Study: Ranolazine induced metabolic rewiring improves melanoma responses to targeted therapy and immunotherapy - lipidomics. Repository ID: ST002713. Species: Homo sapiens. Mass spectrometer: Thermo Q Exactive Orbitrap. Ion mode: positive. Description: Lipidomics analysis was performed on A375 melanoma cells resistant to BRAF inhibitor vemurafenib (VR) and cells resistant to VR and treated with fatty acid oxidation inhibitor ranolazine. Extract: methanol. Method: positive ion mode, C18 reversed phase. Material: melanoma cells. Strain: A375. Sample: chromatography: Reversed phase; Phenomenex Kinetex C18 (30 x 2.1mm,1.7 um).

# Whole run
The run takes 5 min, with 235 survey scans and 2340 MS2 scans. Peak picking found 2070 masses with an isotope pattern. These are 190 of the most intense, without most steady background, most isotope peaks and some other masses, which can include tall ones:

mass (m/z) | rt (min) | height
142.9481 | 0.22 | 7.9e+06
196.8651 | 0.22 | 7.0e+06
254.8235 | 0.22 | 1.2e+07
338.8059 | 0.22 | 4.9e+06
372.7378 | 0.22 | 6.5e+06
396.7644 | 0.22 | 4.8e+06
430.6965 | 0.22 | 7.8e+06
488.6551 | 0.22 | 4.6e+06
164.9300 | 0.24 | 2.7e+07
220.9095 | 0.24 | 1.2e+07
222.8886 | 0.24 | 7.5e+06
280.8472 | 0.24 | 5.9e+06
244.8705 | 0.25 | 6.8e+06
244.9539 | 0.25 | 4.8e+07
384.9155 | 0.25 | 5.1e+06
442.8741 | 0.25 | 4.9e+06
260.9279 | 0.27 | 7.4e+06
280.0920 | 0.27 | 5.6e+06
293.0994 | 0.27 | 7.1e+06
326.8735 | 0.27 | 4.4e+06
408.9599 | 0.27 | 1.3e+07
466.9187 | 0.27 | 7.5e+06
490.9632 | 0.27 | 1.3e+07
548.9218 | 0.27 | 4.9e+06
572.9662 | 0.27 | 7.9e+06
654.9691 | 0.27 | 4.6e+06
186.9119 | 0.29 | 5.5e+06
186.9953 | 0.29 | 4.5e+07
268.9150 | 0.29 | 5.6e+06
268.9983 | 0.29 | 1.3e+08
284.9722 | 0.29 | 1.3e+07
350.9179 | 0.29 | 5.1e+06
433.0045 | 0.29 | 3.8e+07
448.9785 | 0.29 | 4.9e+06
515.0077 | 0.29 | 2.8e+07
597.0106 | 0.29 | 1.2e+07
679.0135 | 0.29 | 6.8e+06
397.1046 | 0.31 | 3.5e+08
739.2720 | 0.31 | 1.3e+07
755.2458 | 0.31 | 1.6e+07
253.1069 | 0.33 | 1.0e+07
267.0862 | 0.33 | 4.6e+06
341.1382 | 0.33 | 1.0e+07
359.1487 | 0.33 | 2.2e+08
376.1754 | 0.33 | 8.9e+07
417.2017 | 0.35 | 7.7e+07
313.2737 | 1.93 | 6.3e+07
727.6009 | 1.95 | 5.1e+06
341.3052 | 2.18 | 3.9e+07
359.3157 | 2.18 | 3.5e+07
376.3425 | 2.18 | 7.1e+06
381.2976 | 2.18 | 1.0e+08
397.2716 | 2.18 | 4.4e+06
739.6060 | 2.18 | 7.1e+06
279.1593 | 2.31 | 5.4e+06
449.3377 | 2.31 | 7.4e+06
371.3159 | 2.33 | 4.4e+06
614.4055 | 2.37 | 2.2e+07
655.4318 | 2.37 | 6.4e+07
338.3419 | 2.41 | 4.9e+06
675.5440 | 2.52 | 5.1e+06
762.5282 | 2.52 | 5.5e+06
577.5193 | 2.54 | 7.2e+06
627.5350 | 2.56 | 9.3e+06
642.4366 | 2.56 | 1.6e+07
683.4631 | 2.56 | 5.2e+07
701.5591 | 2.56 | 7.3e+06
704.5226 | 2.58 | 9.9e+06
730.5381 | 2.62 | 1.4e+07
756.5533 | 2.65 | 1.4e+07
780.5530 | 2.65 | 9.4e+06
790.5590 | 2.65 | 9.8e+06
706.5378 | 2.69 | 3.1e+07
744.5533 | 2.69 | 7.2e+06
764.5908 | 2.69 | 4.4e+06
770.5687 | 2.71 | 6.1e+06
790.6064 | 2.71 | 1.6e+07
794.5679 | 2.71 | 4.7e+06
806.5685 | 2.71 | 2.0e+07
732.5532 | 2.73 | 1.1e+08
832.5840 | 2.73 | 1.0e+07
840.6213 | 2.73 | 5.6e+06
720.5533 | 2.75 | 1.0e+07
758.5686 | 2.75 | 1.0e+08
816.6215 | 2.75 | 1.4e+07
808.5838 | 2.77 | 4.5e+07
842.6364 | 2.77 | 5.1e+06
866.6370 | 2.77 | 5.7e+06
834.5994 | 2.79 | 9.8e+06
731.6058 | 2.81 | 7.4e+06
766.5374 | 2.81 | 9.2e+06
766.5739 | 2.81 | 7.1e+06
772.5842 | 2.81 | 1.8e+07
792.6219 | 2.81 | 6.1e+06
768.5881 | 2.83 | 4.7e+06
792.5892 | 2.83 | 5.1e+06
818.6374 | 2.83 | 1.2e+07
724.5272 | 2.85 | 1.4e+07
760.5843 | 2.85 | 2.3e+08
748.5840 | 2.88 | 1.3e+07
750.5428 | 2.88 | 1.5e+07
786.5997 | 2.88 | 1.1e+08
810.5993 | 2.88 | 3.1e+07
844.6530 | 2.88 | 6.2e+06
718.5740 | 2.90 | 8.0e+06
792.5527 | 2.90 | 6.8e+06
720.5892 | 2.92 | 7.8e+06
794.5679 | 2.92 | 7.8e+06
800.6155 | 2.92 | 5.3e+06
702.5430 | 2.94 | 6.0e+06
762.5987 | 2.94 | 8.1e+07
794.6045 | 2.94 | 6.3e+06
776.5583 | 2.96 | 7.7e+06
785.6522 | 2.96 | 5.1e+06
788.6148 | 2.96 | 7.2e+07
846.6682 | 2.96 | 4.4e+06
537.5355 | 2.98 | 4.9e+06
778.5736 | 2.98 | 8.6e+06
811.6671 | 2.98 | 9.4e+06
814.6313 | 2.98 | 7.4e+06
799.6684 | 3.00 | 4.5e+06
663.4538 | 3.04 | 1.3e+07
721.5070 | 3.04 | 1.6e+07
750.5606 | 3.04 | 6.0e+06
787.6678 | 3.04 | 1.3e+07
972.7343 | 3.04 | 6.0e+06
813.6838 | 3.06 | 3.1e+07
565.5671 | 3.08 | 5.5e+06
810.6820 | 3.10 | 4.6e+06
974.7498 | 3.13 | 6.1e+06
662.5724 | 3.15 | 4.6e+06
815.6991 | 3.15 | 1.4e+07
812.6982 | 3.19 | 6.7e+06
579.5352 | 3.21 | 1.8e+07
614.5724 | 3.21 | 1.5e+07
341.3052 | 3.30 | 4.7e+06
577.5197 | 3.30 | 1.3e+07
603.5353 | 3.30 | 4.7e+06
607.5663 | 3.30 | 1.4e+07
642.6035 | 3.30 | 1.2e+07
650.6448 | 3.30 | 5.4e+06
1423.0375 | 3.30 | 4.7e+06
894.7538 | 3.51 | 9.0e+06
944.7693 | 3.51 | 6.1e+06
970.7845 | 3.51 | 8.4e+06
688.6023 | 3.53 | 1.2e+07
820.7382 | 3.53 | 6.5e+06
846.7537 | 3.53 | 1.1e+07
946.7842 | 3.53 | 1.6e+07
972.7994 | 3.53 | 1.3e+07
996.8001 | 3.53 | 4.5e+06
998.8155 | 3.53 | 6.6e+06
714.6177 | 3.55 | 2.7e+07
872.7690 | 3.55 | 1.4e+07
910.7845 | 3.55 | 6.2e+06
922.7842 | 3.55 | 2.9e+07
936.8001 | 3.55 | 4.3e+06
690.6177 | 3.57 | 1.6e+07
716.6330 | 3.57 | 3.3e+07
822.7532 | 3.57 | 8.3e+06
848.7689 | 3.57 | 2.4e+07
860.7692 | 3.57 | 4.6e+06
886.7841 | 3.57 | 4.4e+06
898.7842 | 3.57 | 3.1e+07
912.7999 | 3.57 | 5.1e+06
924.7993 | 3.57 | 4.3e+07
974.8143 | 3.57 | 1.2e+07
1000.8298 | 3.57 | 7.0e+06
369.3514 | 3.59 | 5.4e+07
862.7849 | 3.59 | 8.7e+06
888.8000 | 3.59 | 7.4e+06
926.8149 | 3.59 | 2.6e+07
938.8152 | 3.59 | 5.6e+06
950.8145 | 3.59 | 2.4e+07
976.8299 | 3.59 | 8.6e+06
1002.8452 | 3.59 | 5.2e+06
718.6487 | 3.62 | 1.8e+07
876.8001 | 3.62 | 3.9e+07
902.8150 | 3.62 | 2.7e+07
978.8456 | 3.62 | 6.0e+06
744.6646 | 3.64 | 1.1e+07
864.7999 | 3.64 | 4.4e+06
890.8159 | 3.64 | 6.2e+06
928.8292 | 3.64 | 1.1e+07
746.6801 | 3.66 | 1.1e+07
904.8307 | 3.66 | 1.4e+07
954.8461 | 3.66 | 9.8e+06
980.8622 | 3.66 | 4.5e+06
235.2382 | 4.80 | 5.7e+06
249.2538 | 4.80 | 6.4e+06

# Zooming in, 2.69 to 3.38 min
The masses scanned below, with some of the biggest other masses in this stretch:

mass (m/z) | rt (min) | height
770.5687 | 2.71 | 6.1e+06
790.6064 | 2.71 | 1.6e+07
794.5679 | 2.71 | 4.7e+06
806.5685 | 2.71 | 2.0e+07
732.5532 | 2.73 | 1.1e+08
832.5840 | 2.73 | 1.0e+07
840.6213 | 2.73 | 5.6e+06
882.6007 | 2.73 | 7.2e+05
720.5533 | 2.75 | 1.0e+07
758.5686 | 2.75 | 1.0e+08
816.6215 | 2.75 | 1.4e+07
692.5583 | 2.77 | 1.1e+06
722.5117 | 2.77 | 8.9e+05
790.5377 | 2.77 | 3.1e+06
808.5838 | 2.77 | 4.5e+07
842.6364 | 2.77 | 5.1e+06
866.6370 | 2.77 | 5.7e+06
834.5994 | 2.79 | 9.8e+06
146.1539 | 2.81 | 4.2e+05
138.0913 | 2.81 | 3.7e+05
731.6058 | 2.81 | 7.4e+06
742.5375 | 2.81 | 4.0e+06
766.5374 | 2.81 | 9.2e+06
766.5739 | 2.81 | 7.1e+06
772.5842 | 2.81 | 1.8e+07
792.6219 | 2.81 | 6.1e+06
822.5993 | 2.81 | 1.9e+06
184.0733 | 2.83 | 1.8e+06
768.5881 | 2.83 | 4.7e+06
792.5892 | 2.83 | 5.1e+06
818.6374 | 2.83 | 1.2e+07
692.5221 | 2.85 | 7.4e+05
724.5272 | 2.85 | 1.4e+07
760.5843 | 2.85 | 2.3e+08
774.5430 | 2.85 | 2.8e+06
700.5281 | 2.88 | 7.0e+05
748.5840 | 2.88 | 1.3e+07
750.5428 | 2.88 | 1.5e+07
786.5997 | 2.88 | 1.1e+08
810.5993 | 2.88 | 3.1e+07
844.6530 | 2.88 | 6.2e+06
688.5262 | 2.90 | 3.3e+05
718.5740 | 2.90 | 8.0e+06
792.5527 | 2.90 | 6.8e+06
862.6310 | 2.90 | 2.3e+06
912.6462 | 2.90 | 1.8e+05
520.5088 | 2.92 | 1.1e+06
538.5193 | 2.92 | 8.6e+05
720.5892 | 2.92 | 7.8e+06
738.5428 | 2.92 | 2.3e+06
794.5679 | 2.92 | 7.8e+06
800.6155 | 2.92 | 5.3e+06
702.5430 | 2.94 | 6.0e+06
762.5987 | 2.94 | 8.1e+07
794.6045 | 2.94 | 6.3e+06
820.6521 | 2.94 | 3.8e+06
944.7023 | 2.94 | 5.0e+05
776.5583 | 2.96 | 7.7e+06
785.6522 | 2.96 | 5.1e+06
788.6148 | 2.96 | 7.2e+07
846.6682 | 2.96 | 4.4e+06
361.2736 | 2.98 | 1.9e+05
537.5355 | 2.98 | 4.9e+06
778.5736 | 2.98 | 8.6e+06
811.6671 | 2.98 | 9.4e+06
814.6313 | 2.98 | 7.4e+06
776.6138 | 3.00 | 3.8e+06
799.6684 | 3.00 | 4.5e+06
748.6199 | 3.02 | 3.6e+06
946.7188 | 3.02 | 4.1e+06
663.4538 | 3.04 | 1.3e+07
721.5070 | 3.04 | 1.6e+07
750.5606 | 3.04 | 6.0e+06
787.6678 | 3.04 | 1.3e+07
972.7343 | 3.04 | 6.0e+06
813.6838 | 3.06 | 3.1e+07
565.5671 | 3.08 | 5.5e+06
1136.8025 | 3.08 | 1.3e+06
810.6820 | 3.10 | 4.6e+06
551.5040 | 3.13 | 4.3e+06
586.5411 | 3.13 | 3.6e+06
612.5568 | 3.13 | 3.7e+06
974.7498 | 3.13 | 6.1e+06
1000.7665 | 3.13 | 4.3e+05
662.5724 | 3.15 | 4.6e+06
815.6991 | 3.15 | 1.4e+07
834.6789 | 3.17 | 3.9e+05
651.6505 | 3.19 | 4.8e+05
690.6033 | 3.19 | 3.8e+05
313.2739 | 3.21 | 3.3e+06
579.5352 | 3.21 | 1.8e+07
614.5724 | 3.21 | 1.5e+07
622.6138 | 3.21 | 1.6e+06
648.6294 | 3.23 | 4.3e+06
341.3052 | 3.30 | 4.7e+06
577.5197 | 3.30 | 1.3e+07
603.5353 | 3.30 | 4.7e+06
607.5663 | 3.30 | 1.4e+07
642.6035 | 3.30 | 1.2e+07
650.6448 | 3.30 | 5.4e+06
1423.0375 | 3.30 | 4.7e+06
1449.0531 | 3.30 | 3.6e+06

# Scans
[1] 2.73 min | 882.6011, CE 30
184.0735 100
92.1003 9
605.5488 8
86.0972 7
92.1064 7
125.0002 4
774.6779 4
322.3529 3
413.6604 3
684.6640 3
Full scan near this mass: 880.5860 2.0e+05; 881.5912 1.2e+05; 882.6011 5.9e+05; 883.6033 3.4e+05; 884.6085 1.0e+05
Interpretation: Lipid: PC 44:10 (C52H84NO8P, [M+H]+).
Assigned peaks: 184.0735 C5H15NO4P+ | 125.0002 C2H6O4P+ | 86.0972 C5H12N+

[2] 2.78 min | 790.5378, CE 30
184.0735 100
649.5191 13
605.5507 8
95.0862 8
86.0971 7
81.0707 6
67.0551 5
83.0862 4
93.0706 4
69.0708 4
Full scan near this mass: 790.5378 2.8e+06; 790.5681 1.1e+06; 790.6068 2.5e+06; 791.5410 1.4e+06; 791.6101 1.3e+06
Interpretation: The ion is C45H77NO8P+. Likely class: Glycerophospholipids.
Assigned peaks: 605.5507 C39H73O4+ (C6H4NO4P lost) | 184.0735 C5H15NO4P+ | 95.0862 C7H11+ | 86.0971 C5H12N+ | 83.0862 C6H11+ | 81.0707 C6H9+ | 67.0551 C5H7+

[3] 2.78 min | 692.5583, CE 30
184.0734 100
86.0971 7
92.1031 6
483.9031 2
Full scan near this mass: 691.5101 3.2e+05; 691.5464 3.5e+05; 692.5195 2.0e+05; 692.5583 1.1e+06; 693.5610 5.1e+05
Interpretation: Lipid: PC O-30:0 (C38H78NO7P, [M+H]+).
Assigned peaks: 184.0734 C5H15NO4P+ | 86.0971 C5H12N+

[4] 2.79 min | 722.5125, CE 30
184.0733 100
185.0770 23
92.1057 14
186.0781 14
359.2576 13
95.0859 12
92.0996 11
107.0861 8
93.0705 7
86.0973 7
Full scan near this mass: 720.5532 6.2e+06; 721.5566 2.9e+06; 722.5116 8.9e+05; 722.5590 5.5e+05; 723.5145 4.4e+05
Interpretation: The ion is C41H73NO7P+. Likely class: Glycerophospholipids.
Assigned peaks: 107.0861 C8H11+ | 95.0859 C7H11+ | 93.0705 C7H9+ | 86.0973 C5H12N+

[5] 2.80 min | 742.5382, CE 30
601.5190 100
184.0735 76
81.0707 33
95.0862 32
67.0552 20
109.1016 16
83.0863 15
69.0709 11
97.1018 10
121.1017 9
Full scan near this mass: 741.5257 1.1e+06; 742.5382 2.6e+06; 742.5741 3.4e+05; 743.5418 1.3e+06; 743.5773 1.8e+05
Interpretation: The ion is C39H78NNaO8P+. Likely class: Glycerophospholipids. Another ion of the same compound would help confirm this.
Assigned peaks: 601.5190 C37H70NaO4+ (C2H8NO4P lost) | 121.1017 C9H13+ | 109.1016 C8H13+ | 97.1018 C7H13+ | 95.0862 C7H11+ | 83.0863 C6H11+ | 81.0707 C6H9+ | 69.0709 C5H9+ | 67.0552 C5H7+

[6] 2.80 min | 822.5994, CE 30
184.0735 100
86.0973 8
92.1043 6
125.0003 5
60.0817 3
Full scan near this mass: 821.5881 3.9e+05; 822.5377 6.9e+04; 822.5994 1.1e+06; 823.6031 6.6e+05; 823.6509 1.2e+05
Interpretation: The ion is C47H85NO8P+. Likely class: Glycerophospholipids.
Assigned peaks: 184.0735 C5H15NO4P+ | 125.0003 C2H6O4P+ | 86.0973 C5H12N+

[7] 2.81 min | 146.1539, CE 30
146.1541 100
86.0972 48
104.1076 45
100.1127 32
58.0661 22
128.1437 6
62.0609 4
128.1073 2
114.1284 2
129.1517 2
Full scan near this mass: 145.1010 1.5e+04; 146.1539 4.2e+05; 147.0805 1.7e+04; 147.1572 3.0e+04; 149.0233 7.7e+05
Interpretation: Likely formula C8H19NO ([M+H]+, ion C8H20NO+). Likely class: Organonitrogen compounds.
Assigned peaks: 146.1541 C8H20NO+ precursor | 128.1437 C8H18N+ (H2O lost) | 114.1284 C7H16N+ (CH4O lost) | 104.1076 C5H14NO+ (C3H6 lost) | 100.1127 C6H14N+ (C2H6O lost) | 86.0972 C5H12N+ (C3H8O lost) | 62.0609 C2H8NO+ (C6H12 lost) | 58.0661 C3H8N+ (C5H12O lost)
Ranked candidates for C8H19NO [M+H]+: N-ethyl-N-propylpropan-1-amine oxide, CCC[N+]([O-])(CC)CCC 31% | CCCC[N+](C)([O-])CCC (in silico) 6% | something else 63%

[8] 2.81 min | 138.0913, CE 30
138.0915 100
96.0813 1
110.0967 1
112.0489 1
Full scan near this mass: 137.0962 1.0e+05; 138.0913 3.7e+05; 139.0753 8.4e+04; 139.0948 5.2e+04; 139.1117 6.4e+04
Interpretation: The ion is C8H12NO+.
Assigned peaks: 138.0915 C8H12NO+ precursor | 110.0967 C7H12N+ (CO lost) | 96.0813 C6H10N+ (C2H2O lost)
Ranked candidates for C8H11NO [M+H]+: 4,5-dimethyl-1,3-dihydroazepin-2-one, CC1=C(C)CC(=O)NC=C1 5% | 7-ethenyl-4-azaspiro[2.4]heptan-5-one, C=CC1CC(=O)NC12CC2 3% | 6-prop-2-enyl-3,4-dihydro-1H-pyridin-2-one, C=CCC1=CCCC(=O)N1 3% | something else 89%

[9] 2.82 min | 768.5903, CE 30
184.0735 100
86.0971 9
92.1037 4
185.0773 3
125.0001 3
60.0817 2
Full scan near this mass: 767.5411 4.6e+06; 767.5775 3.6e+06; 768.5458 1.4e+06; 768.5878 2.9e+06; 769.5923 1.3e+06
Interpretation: [M+H]+ of PC O-36:4, C44H82NO7P (rule-based lipid annotation).
Assigned peaks: 184.0735 C5H15NO4P+ | 86.0971 C5H12N+

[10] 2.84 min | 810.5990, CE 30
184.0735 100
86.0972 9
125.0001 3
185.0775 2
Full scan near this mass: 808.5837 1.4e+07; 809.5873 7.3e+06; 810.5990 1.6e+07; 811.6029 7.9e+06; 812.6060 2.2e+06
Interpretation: [M+H]+ of PC 38:4, C46H84NO8P (rule-based lipid annotation).
Assigned peaks: 184.0735 C5H15NO4P+ | 86.0972 C5H12N+

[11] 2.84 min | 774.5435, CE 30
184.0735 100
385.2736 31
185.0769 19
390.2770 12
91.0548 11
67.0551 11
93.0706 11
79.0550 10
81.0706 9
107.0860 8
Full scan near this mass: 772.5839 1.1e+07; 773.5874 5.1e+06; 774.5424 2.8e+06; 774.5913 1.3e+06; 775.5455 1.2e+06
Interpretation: The ion is C45H77NO7P+. Likely class: Glycerophospholipids.
Assigned peaks: 390.2770 C20H41NO4P+ | 385.2736 C18H42O6P+ | 184.0735 C5H15NO4P+ | 107.0860 C8H11+ | 93.0706 C7H9+ | 91.0548 C7H7+ | 81.0706 C6H9+ | 79.0550 C6H7+ | 67.0551 C5H7+

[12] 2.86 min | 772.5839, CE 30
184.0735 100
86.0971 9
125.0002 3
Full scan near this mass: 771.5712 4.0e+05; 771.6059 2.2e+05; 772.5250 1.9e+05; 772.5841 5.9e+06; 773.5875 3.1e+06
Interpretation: Likely formula C43H82NO8P ([M+H]+, ion C43H83NO8P+). Likely class: Glycerophospholipids.
Assigned peaks: 184.0735 C5H15NO4P+ | 86.0971 C5H12N+

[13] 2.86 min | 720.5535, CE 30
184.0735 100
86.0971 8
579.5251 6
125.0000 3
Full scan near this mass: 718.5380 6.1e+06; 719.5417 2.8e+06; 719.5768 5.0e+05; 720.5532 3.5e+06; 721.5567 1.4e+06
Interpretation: phosphatidylcholine; PC 31:0; C39H78NO8P; [M+H]+.
Assigned peaks: 184.0735 C5H15NO4P+ | 86.0971 C5H12N+

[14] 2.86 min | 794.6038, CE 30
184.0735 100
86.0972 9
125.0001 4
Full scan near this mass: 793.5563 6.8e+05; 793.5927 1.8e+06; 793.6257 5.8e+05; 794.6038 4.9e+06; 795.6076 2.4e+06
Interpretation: Level 3: PC O-38:5 | C46H84NO7P | [M+H]+.
Assigned peaks: 184.0735 C5H15NO4P+ | 86.0972 C5H12N+

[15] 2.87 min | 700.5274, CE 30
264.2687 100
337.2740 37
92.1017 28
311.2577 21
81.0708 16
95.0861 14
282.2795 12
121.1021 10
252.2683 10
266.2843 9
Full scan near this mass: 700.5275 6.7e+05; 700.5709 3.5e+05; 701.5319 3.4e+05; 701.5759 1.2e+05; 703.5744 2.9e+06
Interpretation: The ion is C39H75NO7P+. Likely class: Glycerophospholipids.
Assigned peaks: 337.2740 C21H37O3+ | 282.2795 C18H36NO+ | 266.2843 C18H36N+ | 264.2687 C18H34N+ | 121.1021 C9H13+ | 95.0861 C7H11+ | 81.0708 C6H9+

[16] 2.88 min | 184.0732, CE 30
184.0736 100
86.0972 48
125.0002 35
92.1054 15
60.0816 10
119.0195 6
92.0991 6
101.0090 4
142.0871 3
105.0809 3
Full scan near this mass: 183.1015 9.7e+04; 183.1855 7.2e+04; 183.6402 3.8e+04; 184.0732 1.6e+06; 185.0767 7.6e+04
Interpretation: The ion is C5H15NO4P+. Possibly formed in the source.
Assigned peaks: 184.0736 C5H15NO4P+ precursor | 125.0002 C2H6O4P+ (C3H9N lost) | 86.0972 C5H12N+ (H3PO4 lost) | 60.0816 C3H10N+ (C2H5O4P lost)

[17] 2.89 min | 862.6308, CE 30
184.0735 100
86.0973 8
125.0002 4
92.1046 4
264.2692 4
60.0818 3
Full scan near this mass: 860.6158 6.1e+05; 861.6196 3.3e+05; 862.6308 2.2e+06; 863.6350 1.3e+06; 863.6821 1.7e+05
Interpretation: Lipid: PC 42:6 (C50H88NO8P, [M+H]+).
Assigned peaks: 264.2692 C18H34N+ | 184.0735 C5H15NO4P+ | 125.0002 C2H6O4P+ | 86.0973 C5H12N+

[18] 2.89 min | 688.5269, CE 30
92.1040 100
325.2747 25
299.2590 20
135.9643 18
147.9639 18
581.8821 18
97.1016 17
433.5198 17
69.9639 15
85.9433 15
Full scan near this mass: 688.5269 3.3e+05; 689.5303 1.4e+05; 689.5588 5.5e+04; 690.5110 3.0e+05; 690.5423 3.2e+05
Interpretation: Tentative composition C38H75NO7P+. Much of the strong signal is not assigned to this ion.

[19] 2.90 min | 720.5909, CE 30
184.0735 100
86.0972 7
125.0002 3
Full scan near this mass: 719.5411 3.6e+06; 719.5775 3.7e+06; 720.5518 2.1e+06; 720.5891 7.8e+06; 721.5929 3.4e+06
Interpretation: Lipid: PC O-32:0 (C40H82NO7P, [M+H]+).
Assigned peaks: 184.0735 C5H15NO4P+ | 86.0972 C5H12N+

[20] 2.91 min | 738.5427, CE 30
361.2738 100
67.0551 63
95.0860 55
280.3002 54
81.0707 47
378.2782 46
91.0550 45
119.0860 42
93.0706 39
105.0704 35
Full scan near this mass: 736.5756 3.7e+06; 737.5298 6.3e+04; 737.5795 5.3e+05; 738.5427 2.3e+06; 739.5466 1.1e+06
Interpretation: The ion is C42H77NO7P+. Likely class: Glycerophospholipids.
Assigned peaks: 378.2782 C19H41NO4P+ | 361.2738 C23H37O3+ | 280.3002 C19H38N+ | 119.0860 C9H11+ | 105.0704 C8H9+ | 95.0860 C7H11+ | 93.0706 C7H9+ | 91.0550 C7H7+ | 81.0707 C6H9+ | 67.0551 C5H7+

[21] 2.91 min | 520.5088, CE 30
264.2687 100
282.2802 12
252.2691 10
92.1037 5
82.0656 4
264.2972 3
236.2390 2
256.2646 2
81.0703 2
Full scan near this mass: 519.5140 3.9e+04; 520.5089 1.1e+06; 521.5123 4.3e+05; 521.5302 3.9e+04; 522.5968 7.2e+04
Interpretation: [M+H-H2O]+ of Cer 18:1;O2/16:0, C34H67NO3 (rule-based lipid annotation).
Assigned peaks: 282.2802 C18H36NO+ | 264.2687 C18H34N+ | 252.2691 C17H34N+

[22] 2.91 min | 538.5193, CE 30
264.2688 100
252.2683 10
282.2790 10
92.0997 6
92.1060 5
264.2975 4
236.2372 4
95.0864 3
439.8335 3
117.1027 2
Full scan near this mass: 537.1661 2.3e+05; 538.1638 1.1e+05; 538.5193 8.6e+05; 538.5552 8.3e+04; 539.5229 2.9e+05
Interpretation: Cer 18:1;O2/16:0, C34H67NO3, [M+H]+; ceramide by its class-specific fragments.
Assigned peaks: 264.2688 C18H34N+

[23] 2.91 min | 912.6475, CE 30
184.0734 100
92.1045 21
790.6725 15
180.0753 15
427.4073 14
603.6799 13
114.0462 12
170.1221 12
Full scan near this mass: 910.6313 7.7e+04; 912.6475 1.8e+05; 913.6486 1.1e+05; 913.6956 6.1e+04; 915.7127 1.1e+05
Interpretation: [M+H]+ of PC 46:9, C54H90NO8P (rule-based lipid annotation).
Assigned peaks: 184.0734 C5H15NO4P+ | 114.0462 C9H6+•

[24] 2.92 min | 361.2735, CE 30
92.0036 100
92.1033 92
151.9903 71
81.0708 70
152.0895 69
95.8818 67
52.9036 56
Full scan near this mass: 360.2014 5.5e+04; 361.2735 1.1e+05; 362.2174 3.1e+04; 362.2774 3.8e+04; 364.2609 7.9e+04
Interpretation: Tentative composition C23H37O3+. Possibly formed in the source. Much of the strong signal is not assigned to this ion.

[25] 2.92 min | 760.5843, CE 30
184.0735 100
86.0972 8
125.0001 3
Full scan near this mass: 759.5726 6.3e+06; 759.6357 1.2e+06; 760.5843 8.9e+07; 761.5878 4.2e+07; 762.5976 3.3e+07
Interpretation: Likely formula C42H82NO8P ([M+H]+, ion C42H83NO8P+). Likely class: Glycerophospholipids.
Assigned peaks: 184.0735 C5H15NO4P+ | 86.0972 C5H12N+

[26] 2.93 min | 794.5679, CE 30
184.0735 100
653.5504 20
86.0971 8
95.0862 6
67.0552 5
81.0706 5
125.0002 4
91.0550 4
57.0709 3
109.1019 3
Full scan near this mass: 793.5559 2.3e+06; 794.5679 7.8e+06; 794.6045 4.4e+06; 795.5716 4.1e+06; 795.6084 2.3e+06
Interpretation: The ion is C43H82NNaO8P+. Likely class: Glycerophospholipids. Another ion of the same compound would help confirm this.
Assigned peaks: 653.5504 C41H74NaO4+ (C2H8NO4P lost) | 95.0862 C7H11+ | 86.0971 C5H12N+ | 81.0706 C6H9+ | 67.0552 C5H7+

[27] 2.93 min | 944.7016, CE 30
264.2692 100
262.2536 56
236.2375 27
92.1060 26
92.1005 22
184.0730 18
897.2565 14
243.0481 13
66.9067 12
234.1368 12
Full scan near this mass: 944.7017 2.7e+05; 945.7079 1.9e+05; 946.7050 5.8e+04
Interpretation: Likely formula C52H97NO13 ([M+H]+, ion C52H98NO13+). Likely class: Sphingolipids.
Assigned peaks: 264.2692 C18H34N+ | 262.2536 C18H32N+ | 236.2375 C16H30N+

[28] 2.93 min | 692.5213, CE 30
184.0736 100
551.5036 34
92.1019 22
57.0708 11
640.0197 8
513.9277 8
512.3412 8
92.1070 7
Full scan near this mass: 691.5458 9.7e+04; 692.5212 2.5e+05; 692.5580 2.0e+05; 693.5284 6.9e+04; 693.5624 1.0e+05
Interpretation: Tentative composition C37H75NO8P+. Likely class: Glycerophospholipids.
Assigned peaks: 551.5036 C35H67O4+ (C2H8NO4P lost) | 184.0736 C5H15NO4P+ | 57.0708 C4H9+

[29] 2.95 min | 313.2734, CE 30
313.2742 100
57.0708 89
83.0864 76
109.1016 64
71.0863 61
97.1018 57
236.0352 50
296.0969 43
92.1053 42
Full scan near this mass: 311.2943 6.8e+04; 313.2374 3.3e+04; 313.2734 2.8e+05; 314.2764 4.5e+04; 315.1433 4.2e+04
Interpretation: The ion is C19H37O3+. Possibly formed in the source.
Assigned peaks: 313.2742 C19H37O3+ precursor | 109.1016 C8H13+ | 97.1018 C7H13+ | 83.0864 C6H11+ | 71.0863 C5H11+ | 57.0708 C4H9+

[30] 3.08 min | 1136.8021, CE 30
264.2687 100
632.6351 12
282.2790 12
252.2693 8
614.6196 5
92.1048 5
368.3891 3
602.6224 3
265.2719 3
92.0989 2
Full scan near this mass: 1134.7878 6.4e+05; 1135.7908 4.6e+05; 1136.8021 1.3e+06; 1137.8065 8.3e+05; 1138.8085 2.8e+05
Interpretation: Likely formula C60H113NO18 ([M+H]+, ion C60H114NO18+). Likely class: Sphingolipids.
Assigned peaks: 632.6351 C42H82NO2+ | 264.2687 C18H34N+ | 252.2693 C17H34N+
Ranked candidates for C60H113NO18 [M+H]+: CCCCCCCCCCCCCC=CC(O)C(COC1OC(CO)C(OC2OC(CO)C(OC3OC(CO)C(O)C(O)C3O)C(O)C2O)C(O)C1O)NC(=O)CCCCCCCCCCCCCCCCCCCCCCC 22% | CCCCCCCCCCCCCC=CC(O)C(COC1OC(CO)C(O)C(OC2OC(CO)C(O)C(O)C2O)C1OC1OC(CO)C(O)C(O)C1O)NC(=O)CCCCCCCCCCCCCCCCCCCCCCC 11% | CCCCCCCCCCCCCC=CC(O)C(COC1OC(COC2OC(CO)C(OC3OC(CO)C(O)C(O)C3O)C(O)C2O)C(O)C(O)C1O)NC(=O)CCCCCCCCCCCCCCCCCCCCCCC 9% | iGb3Cer d18:1/24:0, CCCCCCCCCCCCCC=CC(O)C(COC1OC(CO)C(OC2OC(CO)C(O)C(OC3OC(CO)C(O)C(O)C3O)C2O)C(O)C1O)NC(=O)CCCCCCCCCCCCCCCCCCCCCCC 8% | something else 50%

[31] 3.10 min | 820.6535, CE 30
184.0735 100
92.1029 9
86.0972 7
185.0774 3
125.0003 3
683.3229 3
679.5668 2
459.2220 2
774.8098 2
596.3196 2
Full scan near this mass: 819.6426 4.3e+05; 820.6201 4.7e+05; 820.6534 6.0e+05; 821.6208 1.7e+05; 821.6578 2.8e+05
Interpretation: Tentative composition C47H92NNaO6P+. Another ion of the same compound would help confirm this.
Assigned peaks: 86.0972 C5H12N+

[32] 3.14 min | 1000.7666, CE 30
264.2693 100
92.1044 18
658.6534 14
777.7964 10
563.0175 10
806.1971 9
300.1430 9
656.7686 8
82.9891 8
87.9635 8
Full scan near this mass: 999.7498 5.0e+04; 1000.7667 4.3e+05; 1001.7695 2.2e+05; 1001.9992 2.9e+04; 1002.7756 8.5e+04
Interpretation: Tentatively the lipid Hex2Cer 44:2;O2 (C56H105NO13, [M+H]+).
Assigned peaks: 658.6534 C44H84NO2+ | 264.2693 C18H34N+

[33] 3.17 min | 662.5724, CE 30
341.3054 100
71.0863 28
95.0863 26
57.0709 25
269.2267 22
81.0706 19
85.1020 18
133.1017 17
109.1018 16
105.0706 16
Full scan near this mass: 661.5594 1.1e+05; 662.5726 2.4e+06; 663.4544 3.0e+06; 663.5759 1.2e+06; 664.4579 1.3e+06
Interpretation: Tentative composition C41H76NO5+.
Assigned peaks: 341.3054 C21H41O3+ | 269.2267 C20H29+ | 133.1017 C10H13+ | 109.1018 C8H13+ | 105.0706 C8H9+ | 95.0863 C7H11+ | 85.1020 C6H13+ | 81.0706 C6H9+ | 71.0863 C5H11+ | 57.0709 C4H9+

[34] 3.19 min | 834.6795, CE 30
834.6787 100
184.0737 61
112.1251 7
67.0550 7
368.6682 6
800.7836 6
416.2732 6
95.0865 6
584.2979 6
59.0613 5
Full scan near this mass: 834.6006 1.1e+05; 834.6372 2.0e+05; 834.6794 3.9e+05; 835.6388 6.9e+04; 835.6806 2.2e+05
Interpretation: Fragments with one fitting formula: 95.0865 C7H11+, 67.0550 C5H7+, 59.0613 C2H7N2+.

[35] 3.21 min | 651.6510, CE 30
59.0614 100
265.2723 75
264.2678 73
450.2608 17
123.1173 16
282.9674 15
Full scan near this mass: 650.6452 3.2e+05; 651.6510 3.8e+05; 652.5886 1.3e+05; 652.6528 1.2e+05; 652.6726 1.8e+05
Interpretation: Fragments with one fitting formula: 123.1173 C9H15+, 59.0614 C2H7N2+.

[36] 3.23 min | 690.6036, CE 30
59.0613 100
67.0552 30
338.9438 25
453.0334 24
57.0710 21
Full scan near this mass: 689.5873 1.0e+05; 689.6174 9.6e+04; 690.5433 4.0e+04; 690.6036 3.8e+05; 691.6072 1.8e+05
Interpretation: Tentative composition C41H81NNaO5+. Another ion of the same compound would help confirm this. Much of the strong signal is not assigned to this ion.

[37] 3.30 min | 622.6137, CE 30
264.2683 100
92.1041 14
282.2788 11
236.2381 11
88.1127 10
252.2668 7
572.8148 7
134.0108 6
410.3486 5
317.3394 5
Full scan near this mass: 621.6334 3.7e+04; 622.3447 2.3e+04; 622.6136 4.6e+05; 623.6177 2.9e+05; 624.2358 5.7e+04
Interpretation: The fragments point to ceramide: Cer 18:1;O2/22:0, C40H79NO3, [M+H]+.
Assigned peaks: 236.2381 C16H30N+ | 88.1127 C5H14N+

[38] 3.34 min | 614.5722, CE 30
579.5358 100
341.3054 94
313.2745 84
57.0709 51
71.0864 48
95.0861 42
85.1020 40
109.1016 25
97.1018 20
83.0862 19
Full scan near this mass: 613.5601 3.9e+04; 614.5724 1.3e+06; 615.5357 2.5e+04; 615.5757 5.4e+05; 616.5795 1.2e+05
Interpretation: The fragments point to diacylglycerol: DG 16:0_18:0, C37H72O5, [M+NH4]+.
Assigned peaks: 579.5358 C37H71O4+ (H2O + NH3 lost) | 341.3054 C21H41O3+ | 313.2745 C19H37O3+ | 109.1016 C8H13+ | 97.1018 C7H13+ | 95.0861 C7H11+ | 85.1020 C6H13+ | 83.0862 C6H11+ | 71.0864 C5H11+ | 57.0709 C4H9+

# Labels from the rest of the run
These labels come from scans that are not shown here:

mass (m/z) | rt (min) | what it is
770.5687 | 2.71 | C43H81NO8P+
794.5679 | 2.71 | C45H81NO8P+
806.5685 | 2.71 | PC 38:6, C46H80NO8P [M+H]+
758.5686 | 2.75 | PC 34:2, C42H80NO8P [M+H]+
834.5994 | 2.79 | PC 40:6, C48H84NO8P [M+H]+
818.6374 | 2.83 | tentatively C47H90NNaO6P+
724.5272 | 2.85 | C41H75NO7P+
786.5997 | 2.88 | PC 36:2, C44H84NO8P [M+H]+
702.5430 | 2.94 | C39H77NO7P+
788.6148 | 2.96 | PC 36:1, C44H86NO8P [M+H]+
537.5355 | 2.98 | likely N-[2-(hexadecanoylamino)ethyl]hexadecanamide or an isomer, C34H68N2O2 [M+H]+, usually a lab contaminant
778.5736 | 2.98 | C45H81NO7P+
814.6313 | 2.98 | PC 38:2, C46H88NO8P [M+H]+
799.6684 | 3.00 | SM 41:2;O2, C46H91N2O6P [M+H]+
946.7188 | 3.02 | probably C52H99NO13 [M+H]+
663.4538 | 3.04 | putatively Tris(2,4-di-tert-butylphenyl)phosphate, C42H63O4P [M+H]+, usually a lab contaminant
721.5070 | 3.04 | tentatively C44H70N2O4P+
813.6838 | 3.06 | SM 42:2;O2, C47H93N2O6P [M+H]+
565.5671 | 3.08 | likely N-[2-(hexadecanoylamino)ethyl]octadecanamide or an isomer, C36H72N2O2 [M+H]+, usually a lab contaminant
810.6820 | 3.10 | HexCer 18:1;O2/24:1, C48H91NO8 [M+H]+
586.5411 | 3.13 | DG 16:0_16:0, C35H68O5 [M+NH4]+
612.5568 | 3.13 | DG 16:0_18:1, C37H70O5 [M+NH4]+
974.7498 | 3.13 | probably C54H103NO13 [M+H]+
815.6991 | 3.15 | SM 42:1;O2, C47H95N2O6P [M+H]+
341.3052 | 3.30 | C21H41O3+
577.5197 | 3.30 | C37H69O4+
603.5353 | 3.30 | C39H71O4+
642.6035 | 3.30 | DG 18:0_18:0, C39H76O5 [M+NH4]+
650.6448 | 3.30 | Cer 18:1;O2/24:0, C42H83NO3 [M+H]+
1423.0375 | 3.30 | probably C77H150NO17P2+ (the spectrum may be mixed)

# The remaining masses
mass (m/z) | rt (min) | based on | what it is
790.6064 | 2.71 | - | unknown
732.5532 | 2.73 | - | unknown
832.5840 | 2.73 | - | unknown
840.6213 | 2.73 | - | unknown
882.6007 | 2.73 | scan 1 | PC 44:10, C52H84NO8P [M+H]+
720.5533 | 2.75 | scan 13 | PC 31:0, C39H78NO8P [M+H]+
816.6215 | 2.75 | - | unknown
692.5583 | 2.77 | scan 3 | PC O-30:0, C38H78NO7P [M+H]+
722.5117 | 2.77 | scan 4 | C41H73NO7P+
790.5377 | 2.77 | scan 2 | C45H77NO8P+
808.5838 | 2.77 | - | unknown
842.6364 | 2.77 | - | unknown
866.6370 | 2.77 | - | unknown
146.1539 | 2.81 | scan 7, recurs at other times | probably C8H19NO [M+H]+ (perhaps background, or a peak's tail)
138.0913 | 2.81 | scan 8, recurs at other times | C8H12NO+ (perhaps background, or a peak's tail)
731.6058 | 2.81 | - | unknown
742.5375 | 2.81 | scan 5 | probably C39H78NNaO8P+
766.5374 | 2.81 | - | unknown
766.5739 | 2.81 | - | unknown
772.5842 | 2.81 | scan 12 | probably C43H82NO8P [M+H]+
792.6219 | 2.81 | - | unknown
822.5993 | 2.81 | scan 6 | C47H85NO8P+
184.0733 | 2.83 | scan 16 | C5H15NO4P+
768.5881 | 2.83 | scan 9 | PC O-36:4, C44H82NO7P [M+H]+
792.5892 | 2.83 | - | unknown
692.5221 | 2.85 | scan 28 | tentatively C37H75NO8P+
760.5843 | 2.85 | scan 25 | probably C42H82NO8P [M+H]+
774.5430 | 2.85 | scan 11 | C45H77NO7P+
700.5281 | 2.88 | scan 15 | C39H75NO7P+
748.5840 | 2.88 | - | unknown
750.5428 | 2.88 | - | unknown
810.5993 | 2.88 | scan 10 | PC 38:4, C46H84NO8P [M+H]+
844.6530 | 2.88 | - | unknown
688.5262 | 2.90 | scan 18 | tentatively C38H75NO7P+ (the spectrum may be mixed)
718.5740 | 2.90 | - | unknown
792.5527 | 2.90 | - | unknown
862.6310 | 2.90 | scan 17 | PC 42:6, C50H88NO8P [M+H]+
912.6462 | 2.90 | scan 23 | PC 46:9, C54H90NO8P [M+H]+
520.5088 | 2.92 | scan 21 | Cer 18:1;O2/16:0, C34H67NO3 [M+H-H2O]+
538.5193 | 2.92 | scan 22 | Cer 18:1;O2/16:0, C34H67NO3 [M+H]+
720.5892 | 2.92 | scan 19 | PC O-32:0, C40H82NO7P [M+H]+
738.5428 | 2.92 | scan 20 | C42H77NO7P+
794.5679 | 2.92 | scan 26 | probably C43H82NNaO8P+
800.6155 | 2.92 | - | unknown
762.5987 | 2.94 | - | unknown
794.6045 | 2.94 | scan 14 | PC O-38:5, C46H84NO7P [M+H]+
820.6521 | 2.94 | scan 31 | tentatively C47H92NNaO6P+
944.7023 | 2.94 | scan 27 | probably C52H97NO13 [M+H]+
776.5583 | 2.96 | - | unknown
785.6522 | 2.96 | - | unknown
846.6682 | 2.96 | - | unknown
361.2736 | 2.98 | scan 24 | tentatively C23H37O3+ (the spectrum may be mixed)
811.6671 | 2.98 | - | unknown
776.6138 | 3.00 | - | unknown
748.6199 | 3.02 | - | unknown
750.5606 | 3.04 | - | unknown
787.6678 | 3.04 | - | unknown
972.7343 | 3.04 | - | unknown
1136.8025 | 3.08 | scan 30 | probably C60H113NO18 [M+H]+
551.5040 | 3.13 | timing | probably [M+H-H2O]+ of the molecule that gives 586.5411 (DG 16:0_16:0)
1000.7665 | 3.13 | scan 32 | tentatively Hex2Cer 44:2;O2, C56H105NO13 [M+H]+
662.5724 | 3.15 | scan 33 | tentatively C41H76NO5+
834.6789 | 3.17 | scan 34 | unknown
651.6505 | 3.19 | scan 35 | unknown
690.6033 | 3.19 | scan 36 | tentatively C41H81NNaO5+ (the spectrum may be mixed)
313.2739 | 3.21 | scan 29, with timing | C19H37O3+, probably an in-source fragment of the molecule that gives 614.5724 (DG 16:0_18:0)
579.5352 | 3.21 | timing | probably [M+H-H2O]+ of the molecule that gives 614.5724 (DG 16:0_18:0)
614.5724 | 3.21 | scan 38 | DG 16:0_18:0, C37H72O5 [M+NH4]+
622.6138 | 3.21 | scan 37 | Cer 18:1;O2/22:0, C40H79NO3 [M+H]+
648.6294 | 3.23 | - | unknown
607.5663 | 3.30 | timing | probably [M+H-H2O]+ of the molecule that gives 642.6035 (DG 18:0_18:0)
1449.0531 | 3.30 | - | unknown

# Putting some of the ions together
- At 3.13 min, 2 masses probably come from one molecule, DG 16:0_16:0 (C35H68O5): 586.5411 [M+NH4]+ and 551.5040 [M+H-H2O]+.
- At 3.21 min, 3 masses probably come from one molecule, DG 16:0_18:0 (C37H72O5): 614.5724 [M+NH4]+, 579.5352 [M+H-H2O]+ and 313.2739 fragment.
- At 3.30 min, 2 masses probably come from one molecule, DG 18:0_18:0 (C39H76O5): 642.6035 [M+NH4]+ and 607.5663 [M+H-H2O]+.